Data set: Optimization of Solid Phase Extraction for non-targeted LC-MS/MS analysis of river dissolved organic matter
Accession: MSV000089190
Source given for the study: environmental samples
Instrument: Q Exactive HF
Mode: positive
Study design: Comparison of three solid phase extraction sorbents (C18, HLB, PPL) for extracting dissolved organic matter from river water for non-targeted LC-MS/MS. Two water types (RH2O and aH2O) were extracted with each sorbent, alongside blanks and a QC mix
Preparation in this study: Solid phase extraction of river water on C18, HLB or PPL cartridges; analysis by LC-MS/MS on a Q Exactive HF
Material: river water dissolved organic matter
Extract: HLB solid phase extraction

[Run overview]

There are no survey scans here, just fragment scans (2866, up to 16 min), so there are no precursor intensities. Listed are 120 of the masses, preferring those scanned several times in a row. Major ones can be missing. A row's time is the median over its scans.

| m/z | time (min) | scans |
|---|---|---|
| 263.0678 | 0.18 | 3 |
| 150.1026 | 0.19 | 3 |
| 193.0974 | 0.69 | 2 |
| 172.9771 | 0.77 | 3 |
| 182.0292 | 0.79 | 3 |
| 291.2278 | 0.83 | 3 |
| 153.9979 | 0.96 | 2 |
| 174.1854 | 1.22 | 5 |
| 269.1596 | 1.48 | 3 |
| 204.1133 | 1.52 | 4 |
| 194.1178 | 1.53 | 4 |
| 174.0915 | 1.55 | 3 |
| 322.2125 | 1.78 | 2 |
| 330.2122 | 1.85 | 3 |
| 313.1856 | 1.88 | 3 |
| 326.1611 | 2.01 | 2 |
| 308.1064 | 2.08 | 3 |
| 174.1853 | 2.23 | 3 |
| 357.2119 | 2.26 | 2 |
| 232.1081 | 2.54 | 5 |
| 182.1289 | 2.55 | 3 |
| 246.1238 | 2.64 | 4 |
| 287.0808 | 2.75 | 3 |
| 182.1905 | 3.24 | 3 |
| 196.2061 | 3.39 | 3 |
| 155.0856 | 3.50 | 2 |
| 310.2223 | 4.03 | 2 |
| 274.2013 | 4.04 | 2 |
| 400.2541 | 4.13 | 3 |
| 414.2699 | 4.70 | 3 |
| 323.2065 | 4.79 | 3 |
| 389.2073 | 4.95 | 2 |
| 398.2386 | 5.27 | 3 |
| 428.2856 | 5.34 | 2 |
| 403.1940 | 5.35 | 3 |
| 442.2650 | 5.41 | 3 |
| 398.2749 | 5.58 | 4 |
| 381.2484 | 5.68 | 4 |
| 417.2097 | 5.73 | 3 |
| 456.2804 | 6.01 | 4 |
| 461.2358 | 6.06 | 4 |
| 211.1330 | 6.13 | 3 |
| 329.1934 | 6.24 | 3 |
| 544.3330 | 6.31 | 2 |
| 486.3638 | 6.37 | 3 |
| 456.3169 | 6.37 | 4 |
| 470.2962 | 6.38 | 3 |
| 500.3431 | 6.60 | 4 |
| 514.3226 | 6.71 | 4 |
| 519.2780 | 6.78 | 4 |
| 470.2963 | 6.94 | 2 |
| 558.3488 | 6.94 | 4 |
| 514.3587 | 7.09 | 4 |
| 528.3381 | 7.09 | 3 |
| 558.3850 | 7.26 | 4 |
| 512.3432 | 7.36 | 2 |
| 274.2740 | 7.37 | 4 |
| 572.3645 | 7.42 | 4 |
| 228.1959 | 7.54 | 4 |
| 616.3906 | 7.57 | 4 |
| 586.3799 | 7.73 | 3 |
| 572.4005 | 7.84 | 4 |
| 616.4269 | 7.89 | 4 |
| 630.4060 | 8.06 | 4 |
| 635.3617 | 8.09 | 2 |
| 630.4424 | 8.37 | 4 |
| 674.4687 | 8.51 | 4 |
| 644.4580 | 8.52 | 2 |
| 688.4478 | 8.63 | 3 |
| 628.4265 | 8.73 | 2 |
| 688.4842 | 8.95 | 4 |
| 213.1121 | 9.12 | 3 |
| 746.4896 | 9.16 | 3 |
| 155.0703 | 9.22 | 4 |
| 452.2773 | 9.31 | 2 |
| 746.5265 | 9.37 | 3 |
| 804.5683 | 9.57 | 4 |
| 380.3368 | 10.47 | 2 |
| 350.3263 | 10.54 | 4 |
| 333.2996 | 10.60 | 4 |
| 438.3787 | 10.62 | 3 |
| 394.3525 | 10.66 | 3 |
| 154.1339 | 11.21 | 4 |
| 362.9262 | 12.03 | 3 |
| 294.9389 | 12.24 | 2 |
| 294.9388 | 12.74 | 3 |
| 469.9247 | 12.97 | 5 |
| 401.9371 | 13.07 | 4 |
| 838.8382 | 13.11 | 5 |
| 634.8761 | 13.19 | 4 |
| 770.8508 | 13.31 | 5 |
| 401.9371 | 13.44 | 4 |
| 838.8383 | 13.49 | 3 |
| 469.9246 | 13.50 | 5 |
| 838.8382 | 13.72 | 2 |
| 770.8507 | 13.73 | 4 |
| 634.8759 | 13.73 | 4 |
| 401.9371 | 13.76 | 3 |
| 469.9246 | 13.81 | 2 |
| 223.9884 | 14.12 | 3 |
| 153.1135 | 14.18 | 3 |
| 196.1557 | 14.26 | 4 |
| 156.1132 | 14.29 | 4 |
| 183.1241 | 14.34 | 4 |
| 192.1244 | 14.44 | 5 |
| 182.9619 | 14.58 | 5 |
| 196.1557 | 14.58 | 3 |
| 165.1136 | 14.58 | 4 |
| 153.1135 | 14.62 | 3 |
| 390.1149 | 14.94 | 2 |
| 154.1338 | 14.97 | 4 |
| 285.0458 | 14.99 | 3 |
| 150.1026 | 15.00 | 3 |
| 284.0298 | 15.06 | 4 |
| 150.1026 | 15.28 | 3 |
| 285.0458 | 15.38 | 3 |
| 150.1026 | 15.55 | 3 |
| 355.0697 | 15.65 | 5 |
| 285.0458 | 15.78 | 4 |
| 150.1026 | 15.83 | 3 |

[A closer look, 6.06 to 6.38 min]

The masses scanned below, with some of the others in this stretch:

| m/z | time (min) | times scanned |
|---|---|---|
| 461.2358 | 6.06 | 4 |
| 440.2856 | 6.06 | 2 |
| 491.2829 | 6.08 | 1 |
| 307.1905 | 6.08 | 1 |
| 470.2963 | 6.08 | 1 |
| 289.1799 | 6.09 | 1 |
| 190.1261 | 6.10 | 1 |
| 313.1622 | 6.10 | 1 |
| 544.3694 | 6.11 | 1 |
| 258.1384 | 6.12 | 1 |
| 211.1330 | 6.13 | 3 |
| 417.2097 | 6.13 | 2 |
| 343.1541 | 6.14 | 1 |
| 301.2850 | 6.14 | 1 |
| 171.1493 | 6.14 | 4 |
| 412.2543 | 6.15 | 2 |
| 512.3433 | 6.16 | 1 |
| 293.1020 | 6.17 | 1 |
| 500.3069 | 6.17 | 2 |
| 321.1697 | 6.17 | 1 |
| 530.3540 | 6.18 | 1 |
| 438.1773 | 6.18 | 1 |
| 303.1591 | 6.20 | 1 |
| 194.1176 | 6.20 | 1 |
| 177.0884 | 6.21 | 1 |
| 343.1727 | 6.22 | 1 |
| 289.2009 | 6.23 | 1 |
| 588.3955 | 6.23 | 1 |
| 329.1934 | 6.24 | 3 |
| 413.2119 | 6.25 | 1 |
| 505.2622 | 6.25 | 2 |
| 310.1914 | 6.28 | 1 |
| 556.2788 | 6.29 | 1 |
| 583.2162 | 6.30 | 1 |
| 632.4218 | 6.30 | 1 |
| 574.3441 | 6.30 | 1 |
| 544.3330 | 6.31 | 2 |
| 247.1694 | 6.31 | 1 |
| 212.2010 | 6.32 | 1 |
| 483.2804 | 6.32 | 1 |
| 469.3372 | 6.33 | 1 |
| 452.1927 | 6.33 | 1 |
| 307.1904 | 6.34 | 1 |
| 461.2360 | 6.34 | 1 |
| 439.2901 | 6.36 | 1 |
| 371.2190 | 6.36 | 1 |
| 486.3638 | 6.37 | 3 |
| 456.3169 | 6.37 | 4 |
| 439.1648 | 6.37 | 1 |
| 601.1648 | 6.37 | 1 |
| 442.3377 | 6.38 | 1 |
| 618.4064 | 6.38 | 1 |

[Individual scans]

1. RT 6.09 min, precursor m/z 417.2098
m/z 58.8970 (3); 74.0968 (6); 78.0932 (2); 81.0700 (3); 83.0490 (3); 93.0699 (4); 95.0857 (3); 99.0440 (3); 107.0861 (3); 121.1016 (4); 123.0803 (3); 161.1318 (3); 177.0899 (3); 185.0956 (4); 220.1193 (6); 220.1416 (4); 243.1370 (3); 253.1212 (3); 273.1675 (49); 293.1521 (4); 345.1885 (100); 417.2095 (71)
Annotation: Assigned product ions: 345.1885 C15H30NaO7+, 273.1675 C12H26NaO5+. C18H34NaO9+; most likely C18H34O9 as [M+Na]+. No structure assigned. Class: Carboxylic acids and derivatives.
Possible structures for C18H34O9 [M+Na]+ (probability): O=C(O)CCOCCCOCCCOCCCOCCCOCCC(=O)O (in silico) 0.15; C=CCOCCOCCOCCOCCOCCOCCOCCC(=O)O 0.08; something else 0.77

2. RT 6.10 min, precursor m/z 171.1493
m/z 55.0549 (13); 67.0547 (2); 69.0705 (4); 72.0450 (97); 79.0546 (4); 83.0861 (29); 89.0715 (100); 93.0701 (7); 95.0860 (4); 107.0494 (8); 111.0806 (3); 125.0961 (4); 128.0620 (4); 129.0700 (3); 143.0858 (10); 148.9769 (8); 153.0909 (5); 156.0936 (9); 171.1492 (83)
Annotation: Peaks explained: 89.0715 C3H9N2O+, 72.0450 C3H6NO+. C9H19N2O+; most likely C9H18N2O as [M+H]+. No structure assigned.
Possible structures for C9H18N2O [M+H]+ (probability): 3-Cyclohexyl-1,1-dimethylurea, CN(C)C(=O)NC1CCCCC1 0.37; something else 0.63

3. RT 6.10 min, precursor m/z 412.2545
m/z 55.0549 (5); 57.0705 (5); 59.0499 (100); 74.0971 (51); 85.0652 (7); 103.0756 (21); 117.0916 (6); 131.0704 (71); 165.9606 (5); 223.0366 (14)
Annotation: Comes out with scan 1, and together they fit one molecule, C18H34O9, as [M+Na]+ there and [M+NH4]+ here. The ion is then C18H38NO9+.

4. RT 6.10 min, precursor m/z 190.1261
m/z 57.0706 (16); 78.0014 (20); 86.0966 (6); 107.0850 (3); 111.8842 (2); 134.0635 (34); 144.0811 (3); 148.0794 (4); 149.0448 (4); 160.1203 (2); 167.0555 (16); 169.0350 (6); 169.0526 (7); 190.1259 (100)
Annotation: Precursor loses C3H6 to 148.0794, C4H8 to 134.0635. Assigned ions: 148.0794 C6H14NOS+, 134.0635 C5H12NOS+, 107.0850 C8H11+, 86.0966 C5H12N+, 78.0014 CH4NOS+, 57.0706 C4H9+. C9H20NOS+; most likely C9H19NOS as [M+H]+. No structure assigned.

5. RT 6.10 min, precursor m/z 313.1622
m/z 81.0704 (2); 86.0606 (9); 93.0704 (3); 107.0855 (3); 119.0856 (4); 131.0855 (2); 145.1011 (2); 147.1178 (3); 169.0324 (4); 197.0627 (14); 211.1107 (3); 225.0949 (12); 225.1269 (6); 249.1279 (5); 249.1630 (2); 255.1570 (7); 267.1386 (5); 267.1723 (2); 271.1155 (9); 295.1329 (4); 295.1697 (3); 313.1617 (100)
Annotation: Precursor loses C3H6 to 271.1155. Best ion formula, uncertain: C14H26NaO6+. This ion alone may not settle the call.

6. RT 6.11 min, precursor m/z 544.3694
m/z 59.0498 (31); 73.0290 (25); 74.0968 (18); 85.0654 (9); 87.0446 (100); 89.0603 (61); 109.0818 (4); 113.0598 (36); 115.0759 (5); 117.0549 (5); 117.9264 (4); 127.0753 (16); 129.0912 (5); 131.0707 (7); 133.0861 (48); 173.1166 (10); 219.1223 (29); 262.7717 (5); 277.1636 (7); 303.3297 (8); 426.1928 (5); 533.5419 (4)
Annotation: Fragments: 133.0861 C6H13O3+, 113.0598 C6H9O2+, 89.0603 C4H9O2+, 87.0446 C4H7O2+. C25H54NO11+; most likely C25H50O11 as [M+NH4]+. No structure assigned.

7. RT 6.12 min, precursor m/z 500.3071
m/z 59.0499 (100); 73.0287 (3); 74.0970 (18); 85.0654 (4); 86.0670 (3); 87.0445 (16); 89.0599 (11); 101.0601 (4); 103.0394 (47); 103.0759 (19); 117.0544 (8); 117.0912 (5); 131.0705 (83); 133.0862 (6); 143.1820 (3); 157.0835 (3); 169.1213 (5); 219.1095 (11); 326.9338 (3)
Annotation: Fragments: 131.0705 C6H11O3+, 103.0394 C4H7O3+, 59.0499 C3H7O+. C22H46NO11+; most likely C22H42O11 as [M+NH4]+. No structure assigned.

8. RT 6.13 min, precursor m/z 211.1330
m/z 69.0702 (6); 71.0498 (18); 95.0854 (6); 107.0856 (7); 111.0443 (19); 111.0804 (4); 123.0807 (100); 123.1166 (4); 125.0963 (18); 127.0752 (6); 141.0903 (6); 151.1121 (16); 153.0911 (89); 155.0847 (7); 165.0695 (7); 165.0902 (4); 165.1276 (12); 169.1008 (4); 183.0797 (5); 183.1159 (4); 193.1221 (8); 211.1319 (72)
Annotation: Peaks explained: 153.0911 C9H13O2+, 151.1121 C10H15O+, 125.0963 C8H13O+, 123.0807 C8H11O+, 111.0443 C6H7O2+, 71.0498 C4H7O+. Ion formula C12H19O3+; adduct and structure open.

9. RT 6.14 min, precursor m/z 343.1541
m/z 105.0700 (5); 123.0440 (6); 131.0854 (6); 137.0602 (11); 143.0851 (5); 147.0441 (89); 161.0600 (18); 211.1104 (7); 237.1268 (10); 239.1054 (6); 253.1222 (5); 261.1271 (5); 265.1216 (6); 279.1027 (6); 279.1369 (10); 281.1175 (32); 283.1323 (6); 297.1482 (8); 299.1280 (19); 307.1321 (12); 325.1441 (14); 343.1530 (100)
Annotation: Fragments: 325.1441 C20H21O4+, 299.1280 C18H19O4+, 281.1175 C18H17O3+, 161.0600 C10H9O2+, 147.0441 C9H7O2+, 137.0602 C8H9O2+. Ion formula C20H23O5+; adduct and structure open.

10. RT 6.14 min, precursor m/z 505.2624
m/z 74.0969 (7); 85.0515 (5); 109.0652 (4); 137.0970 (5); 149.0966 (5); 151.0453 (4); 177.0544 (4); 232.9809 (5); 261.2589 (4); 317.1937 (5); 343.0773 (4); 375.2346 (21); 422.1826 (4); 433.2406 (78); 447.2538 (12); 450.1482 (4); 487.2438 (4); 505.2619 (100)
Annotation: Peaks explained: 433.2406 C19H38NaO9+, 317.1937 C14H30NaO6+, 177.0544 C10H9O3+, 149.0966 C10H13O+, 137.0970 C9H13O+, 109.0652 C7H9O+. C22H42NaO11+; most likely C22H42O11 as [M+Na]+. No structure assigned. Class: Carboxylic acids and derivatives.
Possible structures for C22H42O11 [M+Na]+ (probability): C=CCOCCOCCOCCOCCOCCOCCOCCOCCOCCC(=O)O 0.46; O=C(O)CCOCCOCCOCCOCCOCCOCCOCCOC1CCCCO1 0.06; something else 0.48

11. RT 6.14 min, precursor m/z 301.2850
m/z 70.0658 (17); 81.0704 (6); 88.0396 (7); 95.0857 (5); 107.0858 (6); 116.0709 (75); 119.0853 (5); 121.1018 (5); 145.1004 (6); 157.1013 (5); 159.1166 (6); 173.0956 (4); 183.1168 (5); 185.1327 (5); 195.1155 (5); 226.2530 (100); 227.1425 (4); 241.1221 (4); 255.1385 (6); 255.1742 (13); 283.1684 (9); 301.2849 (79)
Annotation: Precursor loses C2H5NO2 to 226.2530. Fragment formulas: 226.2530 C15H32N+, 145.1004 C11H13+, 116.0709 C5H10NO2+, 88.0396 C3H6NO2+, 81.0704 C6H9+, 70.0658 C4H8N+. Tentatively 2-[3-(dodecylamino)propylamino]acetic acid, CCCCCCCCCCCCNCCCNCC(=O)O or a related isomer (C17H36N2O2, [M+H]+).

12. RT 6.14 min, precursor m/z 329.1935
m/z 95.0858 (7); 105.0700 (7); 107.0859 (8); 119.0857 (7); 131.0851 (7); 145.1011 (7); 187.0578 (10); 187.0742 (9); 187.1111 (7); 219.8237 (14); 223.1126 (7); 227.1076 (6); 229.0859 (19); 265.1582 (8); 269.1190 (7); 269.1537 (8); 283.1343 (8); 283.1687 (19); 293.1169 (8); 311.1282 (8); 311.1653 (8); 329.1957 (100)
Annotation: By mass alone: 145.1011 C11H13+, 119.0857 C9H11+, 107.0859 C8H11+, 105.0700 C8H9+, 95.0858 C7H11+. Formula: undetermined. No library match.

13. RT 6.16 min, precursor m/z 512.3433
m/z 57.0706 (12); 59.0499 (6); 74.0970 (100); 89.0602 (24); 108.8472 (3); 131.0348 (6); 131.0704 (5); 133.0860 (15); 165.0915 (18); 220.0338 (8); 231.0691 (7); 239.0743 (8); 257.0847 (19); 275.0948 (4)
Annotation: Best ion formula, uncertain: C24H50NO10+. This ion alone may not settle the call.

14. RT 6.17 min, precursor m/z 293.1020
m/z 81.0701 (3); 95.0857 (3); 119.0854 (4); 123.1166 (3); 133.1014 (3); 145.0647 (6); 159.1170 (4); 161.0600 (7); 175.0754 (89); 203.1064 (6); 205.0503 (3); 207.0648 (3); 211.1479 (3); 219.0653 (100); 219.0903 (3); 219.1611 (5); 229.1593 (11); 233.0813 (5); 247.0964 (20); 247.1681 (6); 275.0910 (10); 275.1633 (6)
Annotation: Fragments: 247.0964 C14H15O4+, 219.0653 C12H11O4+, 175.0754 C11H11O2+. Ion formula C15H17O6+; adduct and structure open.

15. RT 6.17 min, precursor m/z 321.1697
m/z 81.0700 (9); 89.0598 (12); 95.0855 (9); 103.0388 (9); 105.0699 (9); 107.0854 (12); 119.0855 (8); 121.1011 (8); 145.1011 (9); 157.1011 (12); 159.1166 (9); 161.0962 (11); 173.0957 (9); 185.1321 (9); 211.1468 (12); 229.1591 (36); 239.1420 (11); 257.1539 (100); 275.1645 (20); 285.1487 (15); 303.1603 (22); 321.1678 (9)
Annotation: Assigned product ions: 303.1603 C18H23O4+, 257.1539 C17H21O2+, 229.1591 C16H21O+. C18H25O5+; most likely C18H24O5 as [M+H]+. No structure assigned.

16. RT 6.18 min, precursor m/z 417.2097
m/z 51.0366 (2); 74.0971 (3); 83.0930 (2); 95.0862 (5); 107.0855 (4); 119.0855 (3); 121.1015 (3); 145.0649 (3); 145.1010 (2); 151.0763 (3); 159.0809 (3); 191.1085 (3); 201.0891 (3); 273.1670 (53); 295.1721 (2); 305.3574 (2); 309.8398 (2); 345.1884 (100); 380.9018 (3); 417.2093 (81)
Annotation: Fragments: 345.1884 C15H30NaO7+, 273.1670 C12H26NaO5+, 107.0855 C8H11+, 95.0862 C7H11+. C18H34NaO9+; most likely C18H34O9 as [M+Na]+. No structure assigned.
Possible structures for C18H34O9 [M+Na]+ (probability): O=C(O)CCOCCCOCCCOCCCOCCCOCCC(=O)O (in silico) 0.15; C=CCOCCOCCOCCOCCOCCOCCOCCC(=O)O 0.08; something else 0.77

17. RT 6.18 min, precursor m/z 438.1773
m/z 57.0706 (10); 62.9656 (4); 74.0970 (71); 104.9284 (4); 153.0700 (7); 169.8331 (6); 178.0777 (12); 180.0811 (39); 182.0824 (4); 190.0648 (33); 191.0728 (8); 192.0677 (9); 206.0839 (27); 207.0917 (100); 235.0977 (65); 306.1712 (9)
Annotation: Precursor loses C8H13NO5 to 235.0977. Assigned product ions: 207.0917 C14H11N2+, 180.0811 C13H10N+, 74.0970 C4H12N+. Best ion formula, uncertain: C22H24N5O5+.

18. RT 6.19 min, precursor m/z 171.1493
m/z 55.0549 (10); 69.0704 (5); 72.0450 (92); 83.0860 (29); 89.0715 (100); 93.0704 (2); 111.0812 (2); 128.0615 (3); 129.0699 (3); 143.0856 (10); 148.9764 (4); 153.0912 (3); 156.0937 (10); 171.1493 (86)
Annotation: Fragment formulas: 89.0715 C3H9N2O+, 83.0860 C6H11+, 72.0450 C3H6NO+, 55.0549 C4H7+. C9H19N2O+; most likely C9H18N2O as [M+H]+. No structure assigned.
Possible structures for C9H18N2O [M+H]+ (probability): 3-Cyclohexyl-1,1-dimethylurea, CN(C)C(=O)NC1CCCCC1 0.37; something else 0.63

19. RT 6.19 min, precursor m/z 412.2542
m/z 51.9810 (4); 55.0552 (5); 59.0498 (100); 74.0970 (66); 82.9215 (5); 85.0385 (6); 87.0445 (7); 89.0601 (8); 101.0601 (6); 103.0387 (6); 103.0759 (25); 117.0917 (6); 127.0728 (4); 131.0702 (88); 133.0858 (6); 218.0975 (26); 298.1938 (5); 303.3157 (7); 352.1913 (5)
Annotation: Elutes with scan 1, and together they fit one molecule, C18H34O9, as [M+Na]+ there and [M+NH4]+ here. The ion is then C18H38NO9+.

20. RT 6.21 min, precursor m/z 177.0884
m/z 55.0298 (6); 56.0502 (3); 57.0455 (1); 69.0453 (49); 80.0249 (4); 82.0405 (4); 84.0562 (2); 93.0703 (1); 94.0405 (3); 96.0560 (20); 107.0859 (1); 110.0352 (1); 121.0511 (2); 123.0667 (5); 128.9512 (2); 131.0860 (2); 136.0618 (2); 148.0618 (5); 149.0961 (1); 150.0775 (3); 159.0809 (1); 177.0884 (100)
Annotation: Peaks explained: 96.0560 C4H6N3+, 69.0453 C3H5N2+. C7H9N6+; most likely C7H8N6 as [M+H]+. No structure assigned.

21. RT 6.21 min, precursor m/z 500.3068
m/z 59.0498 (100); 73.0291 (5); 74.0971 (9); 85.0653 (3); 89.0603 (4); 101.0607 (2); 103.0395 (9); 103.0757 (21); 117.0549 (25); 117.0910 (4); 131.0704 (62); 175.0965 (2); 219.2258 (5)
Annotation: Assigned ions: 131.0704 C6H11O3+, 117.0549 C5H9O3+, 103.0757 C5H11O2+, 103.0395 C4H7O3+, 73.0291 C3H5O2+, 59.0498 C3H7O+. C22H46NO11+; most likely C22H42O11 as [M+NH4]+. No structure assigned.

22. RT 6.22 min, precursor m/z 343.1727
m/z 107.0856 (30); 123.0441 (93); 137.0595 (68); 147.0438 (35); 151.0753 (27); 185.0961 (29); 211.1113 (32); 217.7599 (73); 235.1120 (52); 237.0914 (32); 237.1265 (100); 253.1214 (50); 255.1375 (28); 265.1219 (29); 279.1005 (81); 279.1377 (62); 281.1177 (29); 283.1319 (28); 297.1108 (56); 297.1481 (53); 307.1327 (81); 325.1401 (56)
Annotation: By mass alone: 123.0441 C7H7O2+, 107.0856 C8H11+. Formula: undetermined. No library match.

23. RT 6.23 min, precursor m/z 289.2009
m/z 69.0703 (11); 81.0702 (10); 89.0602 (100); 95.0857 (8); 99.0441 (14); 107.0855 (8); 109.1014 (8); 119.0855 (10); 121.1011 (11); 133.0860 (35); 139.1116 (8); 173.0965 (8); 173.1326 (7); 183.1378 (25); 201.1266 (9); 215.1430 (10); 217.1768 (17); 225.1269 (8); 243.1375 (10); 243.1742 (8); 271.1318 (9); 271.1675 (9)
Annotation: Fragment formulas: 183.1378 C11H19O2+, 133.0860 C6H13O3+, 121.1011 C9H13+, 99.0441 C5H7O2+, 89.0602 C4H9O2+, 69.0703 C5H9+. Ion formula C15H29O5+; adduct and structure open.

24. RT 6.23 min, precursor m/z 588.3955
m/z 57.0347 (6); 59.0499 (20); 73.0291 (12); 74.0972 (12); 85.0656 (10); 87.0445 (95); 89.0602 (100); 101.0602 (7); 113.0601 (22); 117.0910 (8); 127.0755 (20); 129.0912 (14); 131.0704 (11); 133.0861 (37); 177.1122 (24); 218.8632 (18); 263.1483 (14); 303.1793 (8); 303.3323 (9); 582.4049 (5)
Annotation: Assigned ions: 177.1122 C8H17O4+, 133.0861 C6H13O3+, 113.0601 C6H9O2+, 89.0602 C4H9O2+, 87.0445 C4H7O2+, 59.0499 C3H7O+. C27H58NO12+; most likely C27H54O12 as [M+NH4]+. No structure assigned. Class: Carboxylic acids and derivatives.

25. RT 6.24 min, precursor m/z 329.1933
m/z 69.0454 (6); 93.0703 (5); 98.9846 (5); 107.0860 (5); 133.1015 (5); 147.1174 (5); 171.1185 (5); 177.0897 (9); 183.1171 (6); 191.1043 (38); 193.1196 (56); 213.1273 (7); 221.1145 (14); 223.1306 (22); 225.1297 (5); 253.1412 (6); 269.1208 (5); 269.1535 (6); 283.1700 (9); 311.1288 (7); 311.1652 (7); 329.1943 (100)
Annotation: By mass alone: 147.1174 C11H15+, 133.1015 C10H13+, 107.0860 C8H11+, 93.0703 C7H9+. Formula: undetermined. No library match.

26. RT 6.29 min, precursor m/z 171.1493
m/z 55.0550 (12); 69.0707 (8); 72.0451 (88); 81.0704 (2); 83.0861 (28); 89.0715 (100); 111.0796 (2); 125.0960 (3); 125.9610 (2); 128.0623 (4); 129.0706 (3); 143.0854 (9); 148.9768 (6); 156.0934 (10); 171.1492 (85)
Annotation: Assigned ions: 89.0715 C3H9N2O+, 83.0861 C6H11+, 72.0451 C3H6NO+, 69.0707 C5H9+, 55.0550 C4H7+. C9H19N2O+; most likely C9H18N2O as [M+H]+. No structure assigned.
Possible structures for C9H18N2O [M+H]+ (probability): 3-Cyclohexyl-1,1-dimethylurea, CN(C)C(=O)NC1CCCCC1 0.37; something else 0.63

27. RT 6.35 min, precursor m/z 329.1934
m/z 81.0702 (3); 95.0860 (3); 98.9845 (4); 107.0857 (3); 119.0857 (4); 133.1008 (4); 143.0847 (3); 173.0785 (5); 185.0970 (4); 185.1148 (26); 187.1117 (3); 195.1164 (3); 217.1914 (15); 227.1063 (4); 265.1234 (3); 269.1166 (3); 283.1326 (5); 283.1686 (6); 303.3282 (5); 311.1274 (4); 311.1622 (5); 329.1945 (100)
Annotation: Best ion formula, uncertain: C13H25N6O4+. The call may need more than this one scan.
Possible structures for C13H24N6O4 [M+H]+ (probability): H-Gly-Pro-Arg-OH, NCC(=O)N1CCCC1C(=O)NC(CCCN=C(N)N)C(=O)O 0.41; something else 0.59

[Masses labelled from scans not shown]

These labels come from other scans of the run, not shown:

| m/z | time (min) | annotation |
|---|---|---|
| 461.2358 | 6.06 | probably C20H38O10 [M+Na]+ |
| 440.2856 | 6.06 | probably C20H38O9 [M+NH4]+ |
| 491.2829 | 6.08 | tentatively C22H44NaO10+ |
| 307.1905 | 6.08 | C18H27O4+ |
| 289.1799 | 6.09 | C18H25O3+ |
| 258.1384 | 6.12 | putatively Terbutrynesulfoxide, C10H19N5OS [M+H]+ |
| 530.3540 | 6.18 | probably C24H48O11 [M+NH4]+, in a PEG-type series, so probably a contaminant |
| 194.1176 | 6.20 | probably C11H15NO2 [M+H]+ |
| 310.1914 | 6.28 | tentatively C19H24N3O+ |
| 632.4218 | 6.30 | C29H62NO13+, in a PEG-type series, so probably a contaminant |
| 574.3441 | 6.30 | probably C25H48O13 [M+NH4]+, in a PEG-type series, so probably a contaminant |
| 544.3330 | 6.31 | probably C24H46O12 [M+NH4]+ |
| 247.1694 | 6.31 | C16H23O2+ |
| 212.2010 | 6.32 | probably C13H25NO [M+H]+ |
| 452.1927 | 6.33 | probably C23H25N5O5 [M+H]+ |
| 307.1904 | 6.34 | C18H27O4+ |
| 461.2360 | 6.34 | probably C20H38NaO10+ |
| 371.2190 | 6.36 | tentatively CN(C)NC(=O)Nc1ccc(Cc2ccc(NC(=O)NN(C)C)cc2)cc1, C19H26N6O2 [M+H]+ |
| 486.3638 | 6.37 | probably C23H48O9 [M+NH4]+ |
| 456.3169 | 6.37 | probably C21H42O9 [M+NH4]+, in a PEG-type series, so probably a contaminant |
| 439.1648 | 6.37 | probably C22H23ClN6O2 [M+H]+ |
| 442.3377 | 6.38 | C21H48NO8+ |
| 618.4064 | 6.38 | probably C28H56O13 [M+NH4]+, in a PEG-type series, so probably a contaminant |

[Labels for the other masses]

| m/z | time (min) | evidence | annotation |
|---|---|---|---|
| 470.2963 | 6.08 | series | likely a PEG-type polymer or detergent, one of a series with steps of C2H4O |
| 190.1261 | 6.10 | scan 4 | probably C9H19NOS [M+H]+ |
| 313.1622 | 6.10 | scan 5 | tentatively C14H26NaO6+ |
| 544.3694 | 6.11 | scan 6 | probably C25H50O11 [M+NH4]+, in a PEG-type series, so probably a contaminant |
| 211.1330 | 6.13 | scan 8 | C12H19O3+ |
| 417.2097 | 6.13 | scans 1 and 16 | probably C18H34O9 [M+Na]+ |
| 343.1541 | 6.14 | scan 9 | C20H23O5+ |
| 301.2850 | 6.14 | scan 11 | tentatively 2-[3-(dodecylamino)propylamino]acetic acid or an isomer, C17H36N2O2 [M+H]+, usually a lab contaminant |
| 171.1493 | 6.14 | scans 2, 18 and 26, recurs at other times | probably C9H18N2O [M+H]+ (perhaps background, or a peak's tail) |
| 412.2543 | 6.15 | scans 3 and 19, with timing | probably [M+NH4]+ of the molecule that gives 417.2097 (C18H34O9) |
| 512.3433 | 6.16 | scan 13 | tentatively C24H50NO10+ |
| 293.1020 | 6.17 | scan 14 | C15H17O6+ |
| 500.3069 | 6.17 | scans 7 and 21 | probably C22H42O11 [M+NH4]+ |
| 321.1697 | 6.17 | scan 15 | probably C18H24O5 [M+H]+ |
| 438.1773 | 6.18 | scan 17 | tentatively C22H24N5O5+ |
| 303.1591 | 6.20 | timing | probably [M+H-H2O]+ of the molecule that gives 321.1697 (C18H24O5) |
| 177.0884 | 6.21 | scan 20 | probably C7H8N6 [M+H]+ |
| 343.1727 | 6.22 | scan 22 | unlabelled |
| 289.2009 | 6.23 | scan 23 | C15H29O5+ |
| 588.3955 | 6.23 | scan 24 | probably C27H54O12 [M+NH4]+, in a PEG-type series, so probably a contaminant |
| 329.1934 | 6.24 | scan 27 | tentatively C13H25N6O4+ |
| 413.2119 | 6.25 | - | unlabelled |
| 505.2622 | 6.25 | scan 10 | probably C22H42O11 [M+Na]+ |
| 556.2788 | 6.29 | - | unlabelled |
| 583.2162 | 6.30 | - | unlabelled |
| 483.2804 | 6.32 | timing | probably [M+H]+ of the molecule that gives 505.2622 (C22H42O11) |
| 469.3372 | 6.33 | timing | probably [M+H]+ of the molecule that gives 486.3638 (C23H48O9) |
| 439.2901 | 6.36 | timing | probably [M+H]+ of the molecule that gives 456.3169 (C21H42O9), in a PEG-type series, so probably a contaminant |
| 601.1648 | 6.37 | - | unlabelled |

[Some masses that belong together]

- At 6.13 min, 2 masses probably come from one molecule, C18H34O9: 417.2097 [M+Na]+ and 412.2543 [M+NH4]+.
- At 6.17 min, 2 masses probably come from one molecule, C18H24O5: 321.1697 [M+H]+ and 303.1591 [M+H-H2O]+.
- At 6.25 min, 2 masses probably come from one molecule, C22H42O11: 505.2622 [M+Na]+ and 483.2804 [M+H]+.
- At 6.37 min, 2 masses probably come from one molecule, C23H48O9: 486.3638 [M+NH4]+ and 469.3372 [M+H]+.
- At 6.37 min, 2 masses probably come from one molecule, C21H42O9, in a PEG-type series, so probably a contaminant: 456.3169 [M+NH4]+ and 439.2901 [M+H]+.